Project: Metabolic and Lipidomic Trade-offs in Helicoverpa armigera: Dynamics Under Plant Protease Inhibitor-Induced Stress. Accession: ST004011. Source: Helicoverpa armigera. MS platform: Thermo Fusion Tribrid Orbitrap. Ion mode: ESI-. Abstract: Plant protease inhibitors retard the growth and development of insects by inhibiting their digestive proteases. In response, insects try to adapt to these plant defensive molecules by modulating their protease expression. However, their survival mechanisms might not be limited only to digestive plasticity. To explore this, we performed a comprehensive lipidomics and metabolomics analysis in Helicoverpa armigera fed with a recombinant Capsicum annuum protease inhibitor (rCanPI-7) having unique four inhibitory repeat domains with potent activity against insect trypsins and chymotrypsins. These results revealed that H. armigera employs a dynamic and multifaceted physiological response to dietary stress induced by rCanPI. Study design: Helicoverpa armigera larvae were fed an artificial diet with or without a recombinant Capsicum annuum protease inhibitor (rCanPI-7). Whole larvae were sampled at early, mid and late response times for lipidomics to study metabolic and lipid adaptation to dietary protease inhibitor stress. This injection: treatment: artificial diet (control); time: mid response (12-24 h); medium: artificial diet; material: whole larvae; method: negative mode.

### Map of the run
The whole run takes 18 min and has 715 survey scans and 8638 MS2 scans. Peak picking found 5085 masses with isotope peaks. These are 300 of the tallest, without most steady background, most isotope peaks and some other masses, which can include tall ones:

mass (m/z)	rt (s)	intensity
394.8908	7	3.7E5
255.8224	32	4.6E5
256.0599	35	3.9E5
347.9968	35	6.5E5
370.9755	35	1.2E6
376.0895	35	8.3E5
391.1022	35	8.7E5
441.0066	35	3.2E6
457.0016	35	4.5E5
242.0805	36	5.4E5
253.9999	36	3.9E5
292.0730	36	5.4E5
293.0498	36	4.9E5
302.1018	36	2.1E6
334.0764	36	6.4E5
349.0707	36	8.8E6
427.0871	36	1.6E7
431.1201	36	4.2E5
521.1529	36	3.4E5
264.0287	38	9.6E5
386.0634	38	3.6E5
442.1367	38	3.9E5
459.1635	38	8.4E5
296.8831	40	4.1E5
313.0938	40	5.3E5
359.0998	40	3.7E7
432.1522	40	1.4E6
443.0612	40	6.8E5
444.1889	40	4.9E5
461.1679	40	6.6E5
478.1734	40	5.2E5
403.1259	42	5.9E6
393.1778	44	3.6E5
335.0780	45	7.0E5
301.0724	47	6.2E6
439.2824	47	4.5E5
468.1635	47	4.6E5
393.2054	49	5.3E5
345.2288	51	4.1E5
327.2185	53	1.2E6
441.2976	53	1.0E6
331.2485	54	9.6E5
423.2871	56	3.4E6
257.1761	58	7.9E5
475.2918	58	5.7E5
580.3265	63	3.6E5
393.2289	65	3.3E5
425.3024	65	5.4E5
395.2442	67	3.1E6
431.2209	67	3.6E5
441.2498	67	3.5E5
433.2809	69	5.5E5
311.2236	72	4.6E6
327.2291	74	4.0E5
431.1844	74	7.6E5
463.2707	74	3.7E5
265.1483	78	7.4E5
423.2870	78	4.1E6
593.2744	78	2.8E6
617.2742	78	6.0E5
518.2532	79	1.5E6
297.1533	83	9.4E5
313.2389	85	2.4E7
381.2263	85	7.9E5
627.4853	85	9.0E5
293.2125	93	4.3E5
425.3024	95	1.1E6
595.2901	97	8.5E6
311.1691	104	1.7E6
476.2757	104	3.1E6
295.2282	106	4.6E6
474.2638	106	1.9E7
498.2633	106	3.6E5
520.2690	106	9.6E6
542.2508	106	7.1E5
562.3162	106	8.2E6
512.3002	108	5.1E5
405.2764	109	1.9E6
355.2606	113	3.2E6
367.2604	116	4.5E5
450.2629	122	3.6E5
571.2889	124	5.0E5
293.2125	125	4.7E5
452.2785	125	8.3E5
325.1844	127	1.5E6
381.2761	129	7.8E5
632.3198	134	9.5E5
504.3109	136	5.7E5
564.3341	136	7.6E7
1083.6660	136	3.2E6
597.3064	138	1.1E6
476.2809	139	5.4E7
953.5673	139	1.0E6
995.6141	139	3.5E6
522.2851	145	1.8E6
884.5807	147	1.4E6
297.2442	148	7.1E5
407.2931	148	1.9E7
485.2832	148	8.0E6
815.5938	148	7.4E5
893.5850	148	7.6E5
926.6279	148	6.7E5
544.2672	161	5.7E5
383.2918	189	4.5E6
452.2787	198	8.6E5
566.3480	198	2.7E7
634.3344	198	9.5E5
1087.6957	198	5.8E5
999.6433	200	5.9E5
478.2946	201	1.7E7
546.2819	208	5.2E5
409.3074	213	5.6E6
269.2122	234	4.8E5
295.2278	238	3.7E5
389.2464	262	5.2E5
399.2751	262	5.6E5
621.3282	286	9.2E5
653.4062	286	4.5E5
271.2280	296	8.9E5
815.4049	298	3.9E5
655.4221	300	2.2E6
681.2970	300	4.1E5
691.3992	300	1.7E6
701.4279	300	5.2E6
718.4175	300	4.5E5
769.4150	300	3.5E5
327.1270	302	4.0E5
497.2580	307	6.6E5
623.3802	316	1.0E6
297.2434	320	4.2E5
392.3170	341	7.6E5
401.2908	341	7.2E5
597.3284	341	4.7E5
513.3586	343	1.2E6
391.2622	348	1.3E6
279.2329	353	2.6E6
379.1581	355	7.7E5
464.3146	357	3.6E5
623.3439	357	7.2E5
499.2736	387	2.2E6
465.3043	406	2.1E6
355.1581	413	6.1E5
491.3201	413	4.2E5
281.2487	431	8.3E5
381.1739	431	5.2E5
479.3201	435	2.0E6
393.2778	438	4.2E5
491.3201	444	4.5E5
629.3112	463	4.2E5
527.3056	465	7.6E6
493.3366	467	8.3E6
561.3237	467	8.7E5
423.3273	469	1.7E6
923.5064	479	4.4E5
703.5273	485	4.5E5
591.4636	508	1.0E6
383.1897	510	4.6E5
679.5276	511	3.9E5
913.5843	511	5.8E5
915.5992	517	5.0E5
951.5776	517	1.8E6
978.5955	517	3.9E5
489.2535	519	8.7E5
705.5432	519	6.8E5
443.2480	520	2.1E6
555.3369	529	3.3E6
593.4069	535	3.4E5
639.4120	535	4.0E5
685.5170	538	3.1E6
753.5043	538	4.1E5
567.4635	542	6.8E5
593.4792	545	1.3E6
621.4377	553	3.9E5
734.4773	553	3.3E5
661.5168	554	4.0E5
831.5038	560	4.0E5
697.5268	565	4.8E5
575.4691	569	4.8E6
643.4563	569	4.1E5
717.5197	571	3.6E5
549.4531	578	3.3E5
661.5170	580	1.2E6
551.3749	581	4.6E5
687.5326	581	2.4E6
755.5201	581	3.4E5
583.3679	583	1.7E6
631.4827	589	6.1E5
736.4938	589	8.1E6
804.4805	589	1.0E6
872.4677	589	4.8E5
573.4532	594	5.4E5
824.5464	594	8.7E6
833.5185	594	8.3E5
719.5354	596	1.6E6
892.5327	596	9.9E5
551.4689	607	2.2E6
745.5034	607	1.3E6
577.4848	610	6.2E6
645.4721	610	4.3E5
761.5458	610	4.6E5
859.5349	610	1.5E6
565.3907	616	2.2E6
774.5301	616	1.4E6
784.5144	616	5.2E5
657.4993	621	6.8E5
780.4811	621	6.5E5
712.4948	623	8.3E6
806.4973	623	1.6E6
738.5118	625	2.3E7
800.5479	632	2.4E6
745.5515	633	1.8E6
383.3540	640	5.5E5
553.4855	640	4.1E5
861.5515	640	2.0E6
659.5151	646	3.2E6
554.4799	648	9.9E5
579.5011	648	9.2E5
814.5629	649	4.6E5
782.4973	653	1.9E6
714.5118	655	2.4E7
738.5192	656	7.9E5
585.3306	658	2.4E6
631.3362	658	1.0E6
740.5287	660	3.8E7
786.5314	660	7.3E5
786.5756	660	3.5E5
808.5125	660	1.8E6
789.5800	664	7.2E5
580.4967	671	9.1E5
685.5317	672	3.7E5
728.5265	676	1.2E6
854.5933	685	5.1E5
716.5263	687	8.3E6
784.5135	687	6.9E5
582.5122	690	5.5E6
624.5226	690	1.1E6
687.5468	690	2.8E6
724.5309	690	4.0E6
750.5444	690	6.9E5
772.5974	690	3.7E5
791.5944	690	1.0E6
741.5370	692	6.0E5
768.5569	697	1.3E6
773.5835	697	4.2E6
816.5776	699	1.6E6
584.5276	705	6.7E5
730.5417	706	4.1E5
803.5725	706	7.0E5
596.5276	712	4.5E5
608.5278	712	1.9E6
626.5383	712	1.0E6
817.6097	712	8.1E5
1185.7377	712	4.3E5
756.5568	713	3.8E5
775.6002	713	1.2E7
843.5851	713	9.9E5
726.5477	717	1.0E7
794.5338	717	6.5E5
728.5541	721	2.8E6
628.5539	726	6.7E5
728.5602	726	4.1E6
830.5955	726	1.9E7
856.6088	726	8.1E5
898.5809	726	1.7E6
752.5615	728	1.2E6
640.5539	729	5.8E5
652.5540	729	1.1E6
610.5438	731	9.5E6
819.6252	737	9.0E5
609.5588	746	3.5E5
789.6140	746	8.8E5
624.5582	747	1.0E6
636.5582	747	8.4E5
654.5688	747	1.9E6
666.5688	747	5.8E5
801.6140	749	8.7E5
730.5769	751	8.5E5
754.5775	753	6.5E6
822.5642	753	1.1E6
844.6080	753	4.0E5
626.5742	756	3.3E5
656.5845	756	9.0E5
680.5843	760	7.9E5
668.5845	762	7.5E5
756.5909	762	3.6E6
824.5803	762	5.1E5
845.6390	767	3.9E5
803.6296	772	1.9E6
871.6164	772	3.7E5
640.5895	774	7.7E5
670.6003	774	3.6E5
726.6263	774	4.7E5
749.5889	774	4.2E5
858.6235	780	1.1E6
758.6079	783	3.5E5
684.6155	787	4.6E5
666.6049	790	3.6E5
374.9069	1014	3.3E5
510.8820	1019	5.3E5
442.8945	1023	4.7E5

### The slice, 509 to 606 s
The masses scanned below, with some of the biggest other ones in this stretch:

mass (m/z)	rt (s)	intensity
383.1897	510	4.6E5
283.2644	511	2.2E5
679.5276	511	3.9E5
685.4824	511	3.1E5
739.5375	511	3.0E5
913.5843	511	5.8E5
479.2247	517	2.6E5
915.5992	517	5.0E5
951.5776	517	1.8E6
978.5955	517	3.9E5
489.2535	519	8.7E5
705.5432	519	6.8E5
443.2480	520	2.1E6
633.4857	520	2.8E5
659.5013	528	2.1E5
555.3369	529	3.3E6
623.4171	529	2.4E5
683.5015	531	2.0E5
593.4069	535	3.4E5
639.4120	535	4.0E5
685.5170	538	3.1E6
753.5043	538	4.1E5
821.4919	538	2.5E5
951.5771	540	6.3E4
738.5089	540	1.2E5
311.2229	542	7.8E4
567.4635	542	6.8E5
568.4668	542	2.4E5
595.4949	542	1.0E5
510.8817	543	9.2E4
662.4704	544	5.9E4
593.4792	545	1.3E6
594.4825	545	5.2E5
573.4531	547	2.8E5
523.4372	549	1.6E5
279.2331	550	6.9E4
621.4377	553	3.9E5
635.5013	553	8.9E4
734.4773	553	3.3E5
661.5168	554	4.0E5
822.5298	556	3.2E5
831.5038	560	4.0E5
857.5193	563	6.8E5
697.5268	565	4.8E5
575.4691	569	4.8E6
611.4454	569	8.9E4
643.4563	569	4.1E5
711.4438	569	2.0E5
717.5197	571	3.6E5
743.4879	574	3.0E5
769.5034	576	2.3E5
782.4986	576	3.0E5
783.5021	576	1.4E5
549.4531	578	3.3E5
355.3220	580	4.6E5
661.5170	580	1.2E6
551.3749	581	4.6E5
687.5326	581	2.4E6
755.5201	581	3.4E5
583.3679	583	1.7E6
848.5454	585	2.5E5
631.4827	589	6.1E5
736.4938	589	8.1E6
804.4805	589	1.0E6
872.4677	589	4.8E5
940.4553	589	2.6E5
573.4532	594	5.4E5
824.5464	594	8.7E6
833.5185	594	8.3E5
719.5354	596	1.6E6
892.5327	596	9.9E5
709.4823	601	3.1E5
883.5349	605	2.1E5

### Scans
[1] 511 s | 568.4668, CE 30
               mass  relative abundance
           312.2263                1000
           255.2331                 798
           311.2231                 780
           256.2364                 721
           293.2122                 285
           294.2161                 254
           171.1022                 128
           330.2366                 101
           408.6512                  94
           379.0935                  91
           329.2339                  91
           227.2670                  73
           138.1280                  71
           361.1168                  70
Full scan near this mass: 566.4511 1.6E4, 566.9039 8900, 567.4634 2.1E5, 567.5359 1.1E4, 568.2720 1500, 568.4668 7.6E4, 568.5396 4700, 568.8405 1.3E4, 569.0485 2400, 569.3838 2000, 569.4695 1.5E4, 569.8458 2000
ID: Ion formula C34H63O6-; adduct and structure open. The selected precursor is its M+1 isotope peak.

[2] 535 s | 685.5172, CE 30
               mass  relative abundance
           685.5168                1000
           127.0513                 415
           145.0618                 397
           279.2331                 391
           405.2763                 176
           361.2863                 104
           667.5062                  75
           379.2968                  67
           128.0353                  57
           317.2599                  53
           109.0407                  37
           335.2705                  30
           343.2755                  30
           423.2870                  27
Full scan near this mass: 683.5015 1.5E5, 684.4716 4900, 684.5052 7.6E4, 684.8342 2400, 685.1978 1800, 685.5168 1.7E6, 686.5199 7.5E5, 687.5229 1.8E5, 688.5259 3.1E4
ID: Ion formula C41H69N2O6-; adduct and structure open. Estimated probability 0.95. Class: Carboxylic acids and derivatives.

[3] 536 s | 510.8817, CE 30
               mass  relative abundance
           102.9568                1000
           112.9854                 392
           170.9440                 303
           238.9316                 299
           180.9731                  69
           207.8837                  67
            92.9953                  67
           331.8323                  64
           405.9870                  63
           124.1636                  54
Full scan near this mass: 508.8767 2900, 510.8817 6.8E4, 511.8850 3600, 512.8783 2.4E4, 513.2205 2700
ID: Reads as inorganic or metal-containing ion. Estimated probability 0.80.

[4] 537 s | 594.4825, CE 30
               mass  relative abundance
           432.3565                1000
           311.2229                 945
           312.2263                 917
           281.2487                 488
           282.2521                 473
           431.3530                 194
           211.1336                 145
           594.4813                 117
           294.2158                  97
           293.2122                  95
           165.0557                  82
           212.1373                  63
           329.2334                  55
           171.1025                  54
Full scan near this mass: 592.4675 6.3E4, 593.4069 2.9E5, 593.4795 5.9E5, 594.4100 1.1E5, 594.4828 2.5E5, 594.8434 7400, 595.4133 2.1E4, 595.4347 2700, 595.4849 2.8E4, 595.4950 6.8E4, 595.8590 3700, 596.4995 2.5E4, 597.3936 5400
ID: Ion formula C36H65O6-; adduct and structure open. The selected precursor is its M+1 isotope peak.

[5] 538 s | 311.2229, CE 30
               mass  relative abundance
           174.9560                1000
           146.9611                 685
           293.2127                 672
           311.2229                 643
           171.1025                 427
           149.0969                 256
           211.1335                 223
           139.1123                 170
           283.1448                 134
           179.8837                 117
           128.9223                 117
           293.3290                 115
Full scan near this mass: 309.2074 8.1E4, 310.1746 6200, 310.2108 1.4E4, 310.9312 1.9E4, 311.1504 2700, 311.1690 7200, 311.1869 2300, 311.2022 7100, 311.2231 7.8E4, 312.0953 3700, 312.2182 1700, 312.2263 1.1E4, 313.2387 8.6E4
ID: Losses from the precursor: H2O to 293.2127. Tentative composition C18H31O4-.

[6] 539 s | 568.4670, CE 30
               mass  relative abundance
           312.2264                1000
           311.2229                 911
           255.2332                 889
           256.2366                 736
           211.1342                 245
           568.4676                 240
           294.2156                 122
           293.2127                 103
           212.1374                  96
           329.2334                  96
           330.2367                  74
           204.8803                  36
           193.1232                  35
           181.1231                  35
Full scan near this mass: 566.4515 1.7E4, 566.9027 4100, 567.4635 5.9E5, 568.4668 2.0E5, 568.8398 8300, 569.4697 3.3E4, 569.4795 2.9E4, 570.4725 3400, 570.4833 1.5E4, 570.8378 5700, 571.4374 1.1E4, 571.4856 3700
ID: Ion formula C34H63O6-; adduct and structure open. The selected precursor is its M+1 isotope peak. Estimated probability 0.97.

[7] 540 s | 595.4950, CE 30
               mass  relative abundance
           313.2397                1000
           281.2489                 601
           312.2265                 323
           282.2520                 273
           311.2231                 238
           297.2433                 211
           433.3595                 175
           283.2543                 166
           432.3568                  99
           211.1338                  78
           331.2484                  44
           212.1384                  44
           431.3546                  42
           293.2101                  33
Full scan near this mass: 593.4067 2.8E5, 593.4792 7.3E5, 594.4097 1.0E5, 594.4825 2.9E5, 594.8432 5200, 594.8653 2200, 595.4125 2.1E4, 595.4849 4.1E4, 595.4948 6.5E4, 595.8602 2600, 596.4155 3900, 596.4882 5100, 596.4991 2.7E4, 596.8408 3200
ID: Assigned product ions: 313.2397 C18H33O4-, 281.2489 C18H33O2-. Tentative composition C36H67O6-. Estimated probability 0.89. The spectrum may be mixed.

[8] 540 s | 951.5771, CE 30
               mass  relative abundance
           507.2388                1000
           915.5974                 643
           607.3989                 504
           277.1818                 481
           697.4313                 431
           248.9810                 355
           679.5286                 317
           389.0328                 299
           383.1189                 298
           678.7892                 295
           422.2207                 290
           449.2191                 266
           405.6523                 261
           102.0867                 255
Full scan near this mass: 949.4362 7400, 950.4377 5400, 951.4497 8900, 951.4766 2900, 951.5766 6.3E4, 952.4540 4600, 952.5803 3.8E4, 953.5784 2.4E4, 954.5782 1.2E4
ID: Losses from the precursor: HCl to 915.5974. Likely formula C56H84O10 ([M+Cl]-, ion C56H84ClO10-). A better scan would help confirm this. Estimated probability 0.76.
Ranked candidates for C56H84O10 [M+Cl]-:
CC(C)(C)c1cc(CCC(=O)OCC(CO)(COC(=O)CCc2cc(C(C)(C)C)c(O)c(C(C)(C)C)c2)COC(=O)CCc2cc(C(C)(C)C)c(O)c(C(C)(C)C)c2)cc(C(C)(C)C)c1O: 36%
none of these: 64%

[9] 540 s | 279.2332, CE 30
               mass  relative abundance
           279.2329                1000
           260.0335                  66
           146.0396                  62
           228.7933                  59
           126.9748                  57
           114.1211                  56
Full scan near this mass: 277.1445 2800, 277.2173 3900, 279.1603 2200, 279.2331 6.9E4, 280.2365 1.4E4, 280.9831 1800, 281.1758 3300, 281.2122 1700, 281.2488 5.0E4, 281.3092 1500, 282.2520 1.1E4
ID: Tentative composition C18H31O2-. Possibly formed in the source.

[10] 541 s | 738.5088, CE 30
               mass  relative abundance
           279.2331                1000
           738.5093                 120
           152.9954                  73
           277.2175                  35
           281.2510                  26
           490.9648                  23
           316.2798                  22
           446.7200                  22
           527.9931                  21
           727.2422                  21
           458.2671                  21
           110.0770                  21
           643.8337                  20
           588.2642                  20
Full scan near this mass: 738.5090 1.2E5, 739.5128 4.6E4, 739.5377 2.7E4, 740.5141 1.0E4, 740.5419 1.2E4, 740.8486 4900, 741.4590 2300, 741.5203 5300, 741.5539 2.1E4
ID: Likely formula C41H74NO8P ([M-H]-, ion C41H73NO8P-). A better scan would help confirm this. Estimated probability 0.93.

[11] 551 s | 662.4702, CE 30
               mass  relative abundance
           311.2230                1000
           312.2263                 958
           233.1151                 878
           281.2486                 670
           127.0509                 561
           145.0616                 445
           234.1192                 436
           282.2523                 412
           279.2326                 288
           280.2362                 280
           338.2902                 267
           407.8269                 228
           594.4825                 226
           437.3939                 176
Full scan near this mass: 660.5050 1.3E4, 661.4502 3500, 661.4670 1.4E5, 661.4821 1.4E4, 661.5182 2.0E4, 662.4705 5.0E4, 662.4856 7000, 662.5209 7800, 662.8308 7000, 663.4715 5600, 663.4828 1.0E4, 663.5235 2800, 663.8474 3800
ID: Formula: undetermined. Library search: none.

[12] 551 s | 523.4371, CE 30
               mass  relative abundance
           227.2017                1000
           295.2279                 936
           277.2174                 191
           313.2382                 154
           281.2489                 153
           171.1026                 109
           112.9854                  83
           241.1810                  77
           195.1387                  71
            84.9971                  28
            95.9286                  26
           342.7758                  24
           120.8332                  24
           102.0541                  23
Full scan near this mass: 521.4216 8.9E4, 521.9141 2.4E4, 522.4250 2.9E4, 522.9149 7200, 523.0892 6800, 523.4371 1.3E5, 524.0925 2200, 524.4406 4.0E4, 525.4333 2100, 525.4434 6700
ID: Tentative composition C32H59O5-. Estimated probability 0.89.

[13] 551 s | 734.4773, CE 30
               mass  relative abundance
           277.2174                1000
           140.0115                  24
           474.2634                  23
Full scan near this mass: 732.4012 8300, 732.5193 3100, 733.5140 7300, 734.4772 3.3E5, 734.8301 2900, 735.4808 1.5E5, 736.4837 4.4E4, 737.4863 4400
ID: Lipid: PE 18:3_18:3 (C41H70NO8P, [M-H]-). Double-bond positions are not determined.

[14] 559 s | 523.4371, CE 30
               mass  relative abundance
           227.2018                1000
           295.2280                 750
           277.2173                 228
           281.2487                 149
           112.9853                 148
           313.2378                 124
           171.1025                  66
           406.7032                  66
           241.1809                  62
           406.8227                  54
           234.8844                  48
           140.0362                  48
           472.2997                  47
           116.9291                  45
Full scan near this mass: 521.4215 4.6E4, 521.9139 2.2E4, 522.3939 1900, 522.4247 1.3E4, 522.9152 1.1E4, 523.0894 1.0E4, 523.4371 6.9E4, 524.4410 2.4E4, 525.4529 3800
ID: Tentative composition C32H59O5-. Estimated probability 0.89.

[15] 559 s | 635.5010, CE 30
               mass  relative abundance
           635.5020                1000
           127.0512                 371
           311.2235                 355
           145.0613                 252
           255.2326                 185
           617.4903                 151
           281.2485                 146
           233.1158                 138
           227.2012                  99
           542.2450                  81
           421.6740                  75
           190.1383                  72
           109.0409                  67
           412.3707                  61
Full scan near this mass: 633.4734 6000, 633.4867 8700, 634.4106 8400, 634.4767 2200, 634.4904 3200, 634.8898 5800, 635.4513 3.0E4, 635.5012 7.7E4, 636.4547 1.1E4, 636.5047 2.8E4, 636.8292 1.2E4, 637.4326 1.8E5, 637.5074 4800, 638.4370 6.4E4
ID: Likely formula C37H68N2O6 ([M-H]-, ion C37H67N2O6-). Estimated probability 0.83.

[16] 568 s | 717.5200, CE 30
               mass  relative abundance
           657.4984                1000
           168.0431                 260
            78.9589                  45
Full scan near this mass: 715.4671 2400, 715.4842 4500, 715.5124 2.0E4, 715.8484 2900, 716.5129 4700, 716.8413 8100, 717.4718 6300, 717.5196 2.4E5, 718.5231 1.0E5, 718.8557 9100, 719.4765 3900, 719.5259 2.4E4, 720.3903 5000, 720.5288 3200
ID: Ion formula C38H74N2O8P-; adduct and structure open. Estimated probability 0.97.

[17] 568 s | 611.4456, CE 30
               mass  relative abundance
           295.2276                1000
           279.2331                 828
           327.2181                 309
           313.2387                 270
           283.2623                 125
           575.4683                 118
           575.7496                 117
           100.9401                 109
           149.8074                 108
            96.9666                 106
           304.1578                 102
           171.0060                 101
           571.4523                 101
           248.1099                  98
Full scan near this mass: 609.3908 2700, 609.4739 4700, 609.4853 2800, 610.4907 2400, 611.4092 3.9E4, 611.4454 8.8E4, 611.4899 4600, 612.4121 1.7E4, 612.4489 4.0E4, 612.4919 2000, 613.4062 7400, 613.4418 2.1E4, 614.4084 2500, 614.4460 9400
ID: Likely formula C36H64O5 ([M+Cl]-, ion C36H64ClO5-). This ion alone may not settle the call. Estimated probability 0.91.

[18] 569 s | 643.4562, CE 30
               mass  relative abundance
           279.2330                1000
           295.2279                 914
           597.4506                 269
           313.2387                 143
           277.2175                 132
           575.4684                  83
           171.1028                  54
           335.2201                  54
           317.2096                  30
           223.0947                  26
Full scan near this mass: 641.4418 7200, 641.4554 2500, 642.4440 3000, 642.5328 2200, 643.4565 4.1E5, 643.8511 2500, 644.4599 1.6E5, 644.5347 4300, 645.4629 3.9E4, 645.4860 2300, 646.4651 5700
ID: Elutes with scan 17, and the two masses fit one molecule, C36H64O5, as [M+Cl]- there and [M-H+HCOONa]- here. The ion is then C37H64NaO7-.

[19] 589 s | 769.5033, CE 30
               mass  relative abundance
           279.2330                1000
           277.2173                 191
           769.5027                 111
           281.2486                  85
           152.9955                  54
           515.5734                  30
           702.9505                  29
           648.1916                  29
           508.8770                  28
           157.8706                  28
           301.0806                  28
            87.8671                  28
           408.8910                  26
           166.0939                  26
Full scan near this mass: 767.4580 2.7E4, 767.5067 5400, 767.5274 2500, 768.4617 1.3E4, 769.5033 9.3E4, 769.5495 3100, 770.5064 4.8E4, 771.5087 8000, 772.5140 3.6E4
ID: Peaks explained: 279.2330 C18H31O2-, 277.2173 C18H29O2-. Lipid: PG 18:2_18:2 (C42H75O10P, [M-H]-).

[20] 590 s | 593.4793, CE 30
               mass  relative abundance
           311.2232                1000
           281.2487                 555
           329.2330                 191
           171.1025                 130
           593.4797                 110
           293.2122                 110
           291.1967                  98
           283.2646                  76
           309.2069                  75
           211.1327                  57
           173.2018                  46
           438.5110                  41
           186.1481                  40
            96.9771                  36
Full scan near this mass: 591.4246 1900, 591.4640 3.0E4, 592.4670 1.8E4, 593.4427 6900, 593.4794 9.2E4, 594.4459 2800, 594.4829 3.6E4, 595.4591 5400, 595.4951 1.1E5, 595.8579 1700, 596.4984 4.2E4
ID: Ion formula C36H65O6-; adduct and structure open. Estimated probability 1.00.

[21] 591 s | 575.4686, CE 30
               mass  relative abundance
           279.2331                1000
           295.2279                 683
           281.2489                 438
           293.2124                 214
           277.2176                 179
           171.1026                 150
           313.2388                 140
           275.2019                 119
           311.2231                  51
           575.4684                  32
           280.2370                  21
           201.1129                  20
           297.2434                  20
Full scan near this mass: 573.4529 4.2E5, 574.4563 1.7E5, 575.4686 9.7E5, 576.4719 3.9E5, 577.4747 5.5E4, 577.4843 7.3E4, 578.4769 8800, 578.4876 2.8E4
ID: This mass peaks at the same time as that of scan 17, and together they fit one molecule, C36H64O5, as [M+Cl]- there and [M-H]- here. That would make the ion C36H63O5-.

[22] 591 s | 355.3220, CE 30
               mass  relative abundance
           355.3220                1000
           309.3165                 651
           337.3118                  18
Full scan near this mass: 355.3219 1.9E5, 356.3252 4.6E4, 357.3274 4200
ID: Ion formula C22H43O3-; adduct and structure open. Estimated probability 0.99.

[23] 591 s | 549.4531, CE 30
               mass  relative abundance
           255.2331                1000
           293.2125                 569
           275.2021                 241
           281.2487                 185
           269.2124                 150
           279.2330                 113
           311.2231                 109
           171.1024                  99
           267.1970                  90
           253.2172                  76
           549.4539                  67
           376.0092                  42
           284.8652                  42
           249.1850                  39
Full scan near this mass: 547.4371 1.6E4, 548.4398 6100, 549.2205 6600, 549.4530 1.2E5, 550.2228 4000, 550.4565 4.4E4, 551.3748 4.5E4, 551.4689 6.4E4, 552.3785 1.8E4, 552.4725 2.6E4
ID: Ion formula C34H61O5-; adduct and structure open. Estimated probability 0.97.

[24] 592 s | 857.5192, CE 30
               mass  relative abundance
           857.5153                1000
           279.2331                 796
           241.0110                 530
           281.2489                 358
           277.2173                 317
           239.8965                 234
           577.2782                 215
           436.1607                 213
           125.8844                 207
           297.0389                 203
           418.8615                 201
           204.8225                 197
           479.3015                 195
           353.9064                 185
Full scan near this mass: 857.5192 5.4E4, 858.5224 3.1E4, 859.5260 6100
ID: Fragment formulas: 281.2489 C18H33O2-, 279.2331 C18H31O2-, 241.0110 C6H10O8P-. PI 36:4, C45H79O13P, [M-H]-; phosphatidylinositol by its class-specific fragments.

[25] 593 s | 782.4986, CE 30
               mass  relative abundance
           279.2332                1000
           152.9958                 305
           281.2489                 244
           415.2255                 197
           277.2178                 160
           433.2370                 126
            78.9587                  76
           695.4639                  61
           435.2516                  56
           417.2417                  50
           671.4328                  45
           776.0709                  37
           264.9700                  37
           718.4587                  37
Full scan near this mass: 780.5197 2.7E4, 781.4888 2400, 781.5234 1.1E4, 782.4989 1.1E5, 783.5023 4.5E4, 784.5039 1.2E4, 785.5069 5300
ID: The fragments point to phosphatidylserine: PS 18:2_18:2, C42H74NO10P, [M-H]-.

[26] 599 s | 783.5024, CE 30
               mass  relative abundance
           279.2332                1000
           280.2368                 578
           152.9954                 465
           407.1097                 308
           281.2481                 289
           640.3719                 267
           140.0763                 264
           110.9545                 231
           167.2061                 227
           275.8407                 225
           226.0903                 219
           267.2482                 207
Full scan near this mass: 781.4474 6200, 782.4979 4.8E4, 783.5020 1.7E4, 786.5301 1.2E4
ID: Ion formula C42H73NO10P-; adduct and structure open. The selected precursor is its M+1 isotope peak. Estimated probability 0.93.

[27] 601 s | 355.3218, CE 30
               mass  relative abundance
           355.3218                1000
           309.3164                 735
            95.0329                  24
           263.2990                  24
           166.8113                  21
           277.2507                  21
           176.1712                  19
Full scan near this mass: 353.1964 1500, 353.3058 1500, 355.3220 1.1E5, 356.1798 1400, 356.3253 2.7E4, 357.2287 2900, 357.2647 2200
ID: Ion formula C22H43O3-; adduct and structure open. Estimated probability 0.97.

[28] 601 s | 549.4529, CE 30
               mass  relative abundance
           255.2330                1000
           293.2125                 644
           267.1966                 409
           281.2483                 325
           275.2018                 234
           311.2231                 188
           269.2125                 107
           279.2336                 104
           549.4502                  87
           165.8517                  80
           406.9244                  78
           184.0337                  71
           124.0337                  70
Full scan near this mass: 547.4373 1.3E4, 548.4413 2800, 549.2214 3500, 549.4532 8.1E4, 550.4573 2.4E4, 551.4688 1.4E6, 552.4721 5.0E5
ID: Ion formula C34H61O5-; adduct and structure open. Estimated probability 0.97.

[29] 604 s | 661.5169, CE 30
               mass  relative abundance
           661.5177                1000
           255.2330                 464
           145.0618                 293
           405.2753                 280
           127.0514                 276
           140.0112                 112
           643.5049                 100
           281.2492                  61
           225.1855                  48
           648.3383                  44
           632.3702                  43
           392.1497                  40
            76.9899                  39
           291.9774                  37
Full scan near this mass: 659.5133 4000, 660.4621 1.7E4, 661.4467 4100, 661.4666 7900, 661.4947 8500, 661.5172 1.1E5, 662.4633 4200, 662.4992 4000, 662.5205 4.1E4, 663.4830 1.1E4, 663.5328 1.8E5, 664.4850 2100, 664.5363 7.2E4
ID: Losses from the precursor: H2O to 643.5049. Tentative composition C39H69N2O6-. Estimated probability 0.74.

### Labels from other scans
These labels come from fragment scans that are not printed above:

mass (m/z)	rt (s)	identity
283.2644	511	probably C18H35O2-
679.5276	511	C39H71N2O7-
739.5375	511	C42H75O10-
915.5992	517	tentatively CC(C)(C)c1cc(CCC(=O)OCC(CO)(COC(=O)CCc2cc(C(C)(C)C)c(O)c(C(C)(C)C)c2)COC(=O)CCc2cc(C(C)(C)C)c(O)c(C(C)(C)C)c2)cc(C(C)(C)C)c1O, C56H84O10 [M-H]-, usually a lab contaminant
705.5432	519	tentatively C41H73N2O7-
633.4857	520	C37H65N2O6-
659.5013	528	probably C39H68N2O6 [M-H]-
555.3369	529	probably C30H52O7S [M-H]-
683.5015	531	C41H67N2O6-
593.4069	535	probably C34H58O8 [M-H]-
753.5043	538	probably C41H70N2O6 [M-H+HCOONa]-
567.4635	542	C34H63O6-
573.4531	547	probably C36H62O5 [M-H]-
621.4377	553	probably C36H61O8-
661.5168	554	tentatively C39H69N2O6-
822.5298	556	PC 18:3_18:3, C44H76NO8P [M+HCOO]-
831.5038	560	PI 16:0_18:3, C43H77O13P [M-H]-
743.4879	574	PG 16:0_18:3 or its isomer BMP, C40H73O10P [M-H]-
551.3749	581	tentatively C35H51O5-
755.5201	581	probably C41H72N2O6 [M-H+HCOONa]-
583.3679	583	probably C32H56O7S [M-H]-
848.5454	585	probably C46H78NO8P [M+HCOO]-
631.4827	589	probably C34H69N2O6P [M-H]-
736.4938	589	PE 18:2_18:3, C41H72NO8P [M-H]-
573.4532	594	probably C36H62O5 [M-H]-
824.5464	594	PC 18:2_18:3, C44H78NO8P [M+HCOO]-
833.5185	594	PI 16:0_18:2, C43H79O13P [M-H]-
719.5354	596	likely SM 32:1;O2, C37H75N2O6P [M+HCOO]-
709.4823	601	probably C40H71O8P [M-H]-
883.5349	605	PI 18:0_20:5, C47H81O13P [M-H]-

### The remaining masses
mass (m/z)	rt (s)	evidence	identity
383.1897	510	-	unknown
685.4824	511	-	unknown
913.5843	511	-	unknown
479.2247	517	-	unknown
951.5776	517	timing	probably [M+Cl]- of the molecule that gives 915.5992 (C56H84O10), usually a lab contaminant
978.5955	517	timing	probably [M+NO3]- of the molecule that gives 915.5992 (C56H84O10), usually a lab contaminant
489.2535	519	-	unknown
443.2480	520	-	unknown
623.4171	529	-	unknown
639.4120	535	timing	probably [M+HCOO]- of the molecule that gives 593.4069 (C34H58O8)
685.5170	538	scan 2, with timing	probably [M-H]- of the molecule that gives 753.5043 (C41H70N2O6)
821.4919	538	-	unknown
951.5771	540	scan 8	probably C56H84O10 [M+Cl]-
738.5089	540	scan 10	probably C41H74NO8P [M-H]-
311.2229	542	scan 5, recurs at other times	tentatively C18H31O4- (perhaps background, or a peak's tail)
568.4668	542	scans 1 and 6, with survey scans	probably an isotope peak of 567.4635
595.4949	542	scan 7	tentatively C36H67O6- (the spectrum may be mixed)
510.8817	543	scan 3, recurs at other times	probably an inorganic or metal-containing ion (perhaps background, or a peak's tail)
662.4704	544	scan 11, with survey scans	probably an isotope peak of 661.4669
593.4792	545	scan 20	C36H65O6-
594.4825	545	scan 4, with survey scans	probably an isotope peak of 593.4792
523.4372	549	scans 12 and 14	tentatively C32H59O5-
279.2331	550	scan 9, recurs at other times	tentatively C18H31O2- (perhaps background, or a peak's tail)
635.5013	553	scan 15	probably C37H68N2O6 [M-H]-
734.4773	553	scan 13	PE 18:3_18:3, C41H70NO8P [M-H]-
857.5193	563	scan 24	PI 36:4, C45H79O13P [M-H]-
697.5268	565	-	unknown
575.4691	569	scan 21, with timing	probably [M-H]- of the molecule that gives 611.4454 (C36H64O5)
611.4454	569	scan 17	probably C36H64O5 [M+Cl]-
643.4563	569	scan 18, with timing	probably [M-H+HCOONa]- of the molecule that gives 611.4454 (C36H64O5)
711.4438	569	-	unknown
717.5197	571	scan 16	C38H74N2O8P-
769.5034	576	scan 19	PG 18:2_18:2 or its isomer BMP, C42H75O10P [M-H]-
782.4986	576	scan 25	PS 18:2_18:2, C42H74NO10P [M-H]-
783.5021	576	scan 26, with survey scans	probably an isotope peak of 782.4986
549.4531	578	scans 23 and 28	C34H61O5-
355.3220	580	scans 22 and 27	C22H43O3-
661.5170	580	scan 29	tentatively C39H69N2O6-
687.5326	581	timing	probably [M-H]- of the molecule that gives 755.5201 (C41H72N2O6)
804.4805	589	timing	probably [M-H+HCOONa]- of the molecule that gives 736.4938 (PE 18:2_18:3)
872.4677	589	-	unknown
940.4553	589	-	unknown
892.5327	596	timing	probably [M+HCOO+HCOONa]- of the molecule that gives 824.5464 (PC 18:2_18:3)

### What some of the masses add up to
- At 517 s, 3 masses probably come from one molecule, tentatively CC(C)(C)c1cc(CCC(=O)OCC(CO)(COC(=O)CCc2cc(C(C)(C)C)c(O)c(C(C)(C)C)c2)COC(=O)CCc2cc(C(C)(C)C)c(O)c(C(C)(C)C)c2)cc(C(C)(C)C)c1O (C56H84O10), usually a lab contaminant: 915.5992 [M-H]-, 951.5776 [M+Cl]- and 978.5955 [M+NO3]-.
- At 535 s, 2 masses probably come from one molecule, C34H58O8: 593.4069 [M-H]- and 639.4120 [M+HCOO]-.
- At 538 s, 2 masses probably come from one molecule, C41H70N2O6: 753.5043 [M-H+HCOONa]- and 685.5170 [M-H]-.
- At 569 s, 3 masses probably come from one molecule, C36H64O5: 611.4454 [M+Cl]-, 575.4691 [M-H]- and 643.4563 [M-H+HCOONa]-.
- At 581 s, 2 masses probably come from one molecule, C41H72N2O6: 755.5201 [M-H+HCOONa]- and 687.5326 [M-H]-.
- At 589 s, 2 masses probably come from one molecule, PE 18:2_18:3 (C41H72NO8P): 736.4938 [M-H]- and 804.4805 [M-H+HCOONa]-.
- At 594 s, 2 masses probably come from one molecule, PC 18:2_18:3 (C44H78NO8P): 824.5464 [M+HCOO]- and 892.5327 [M+HCOO+HCOONa]-.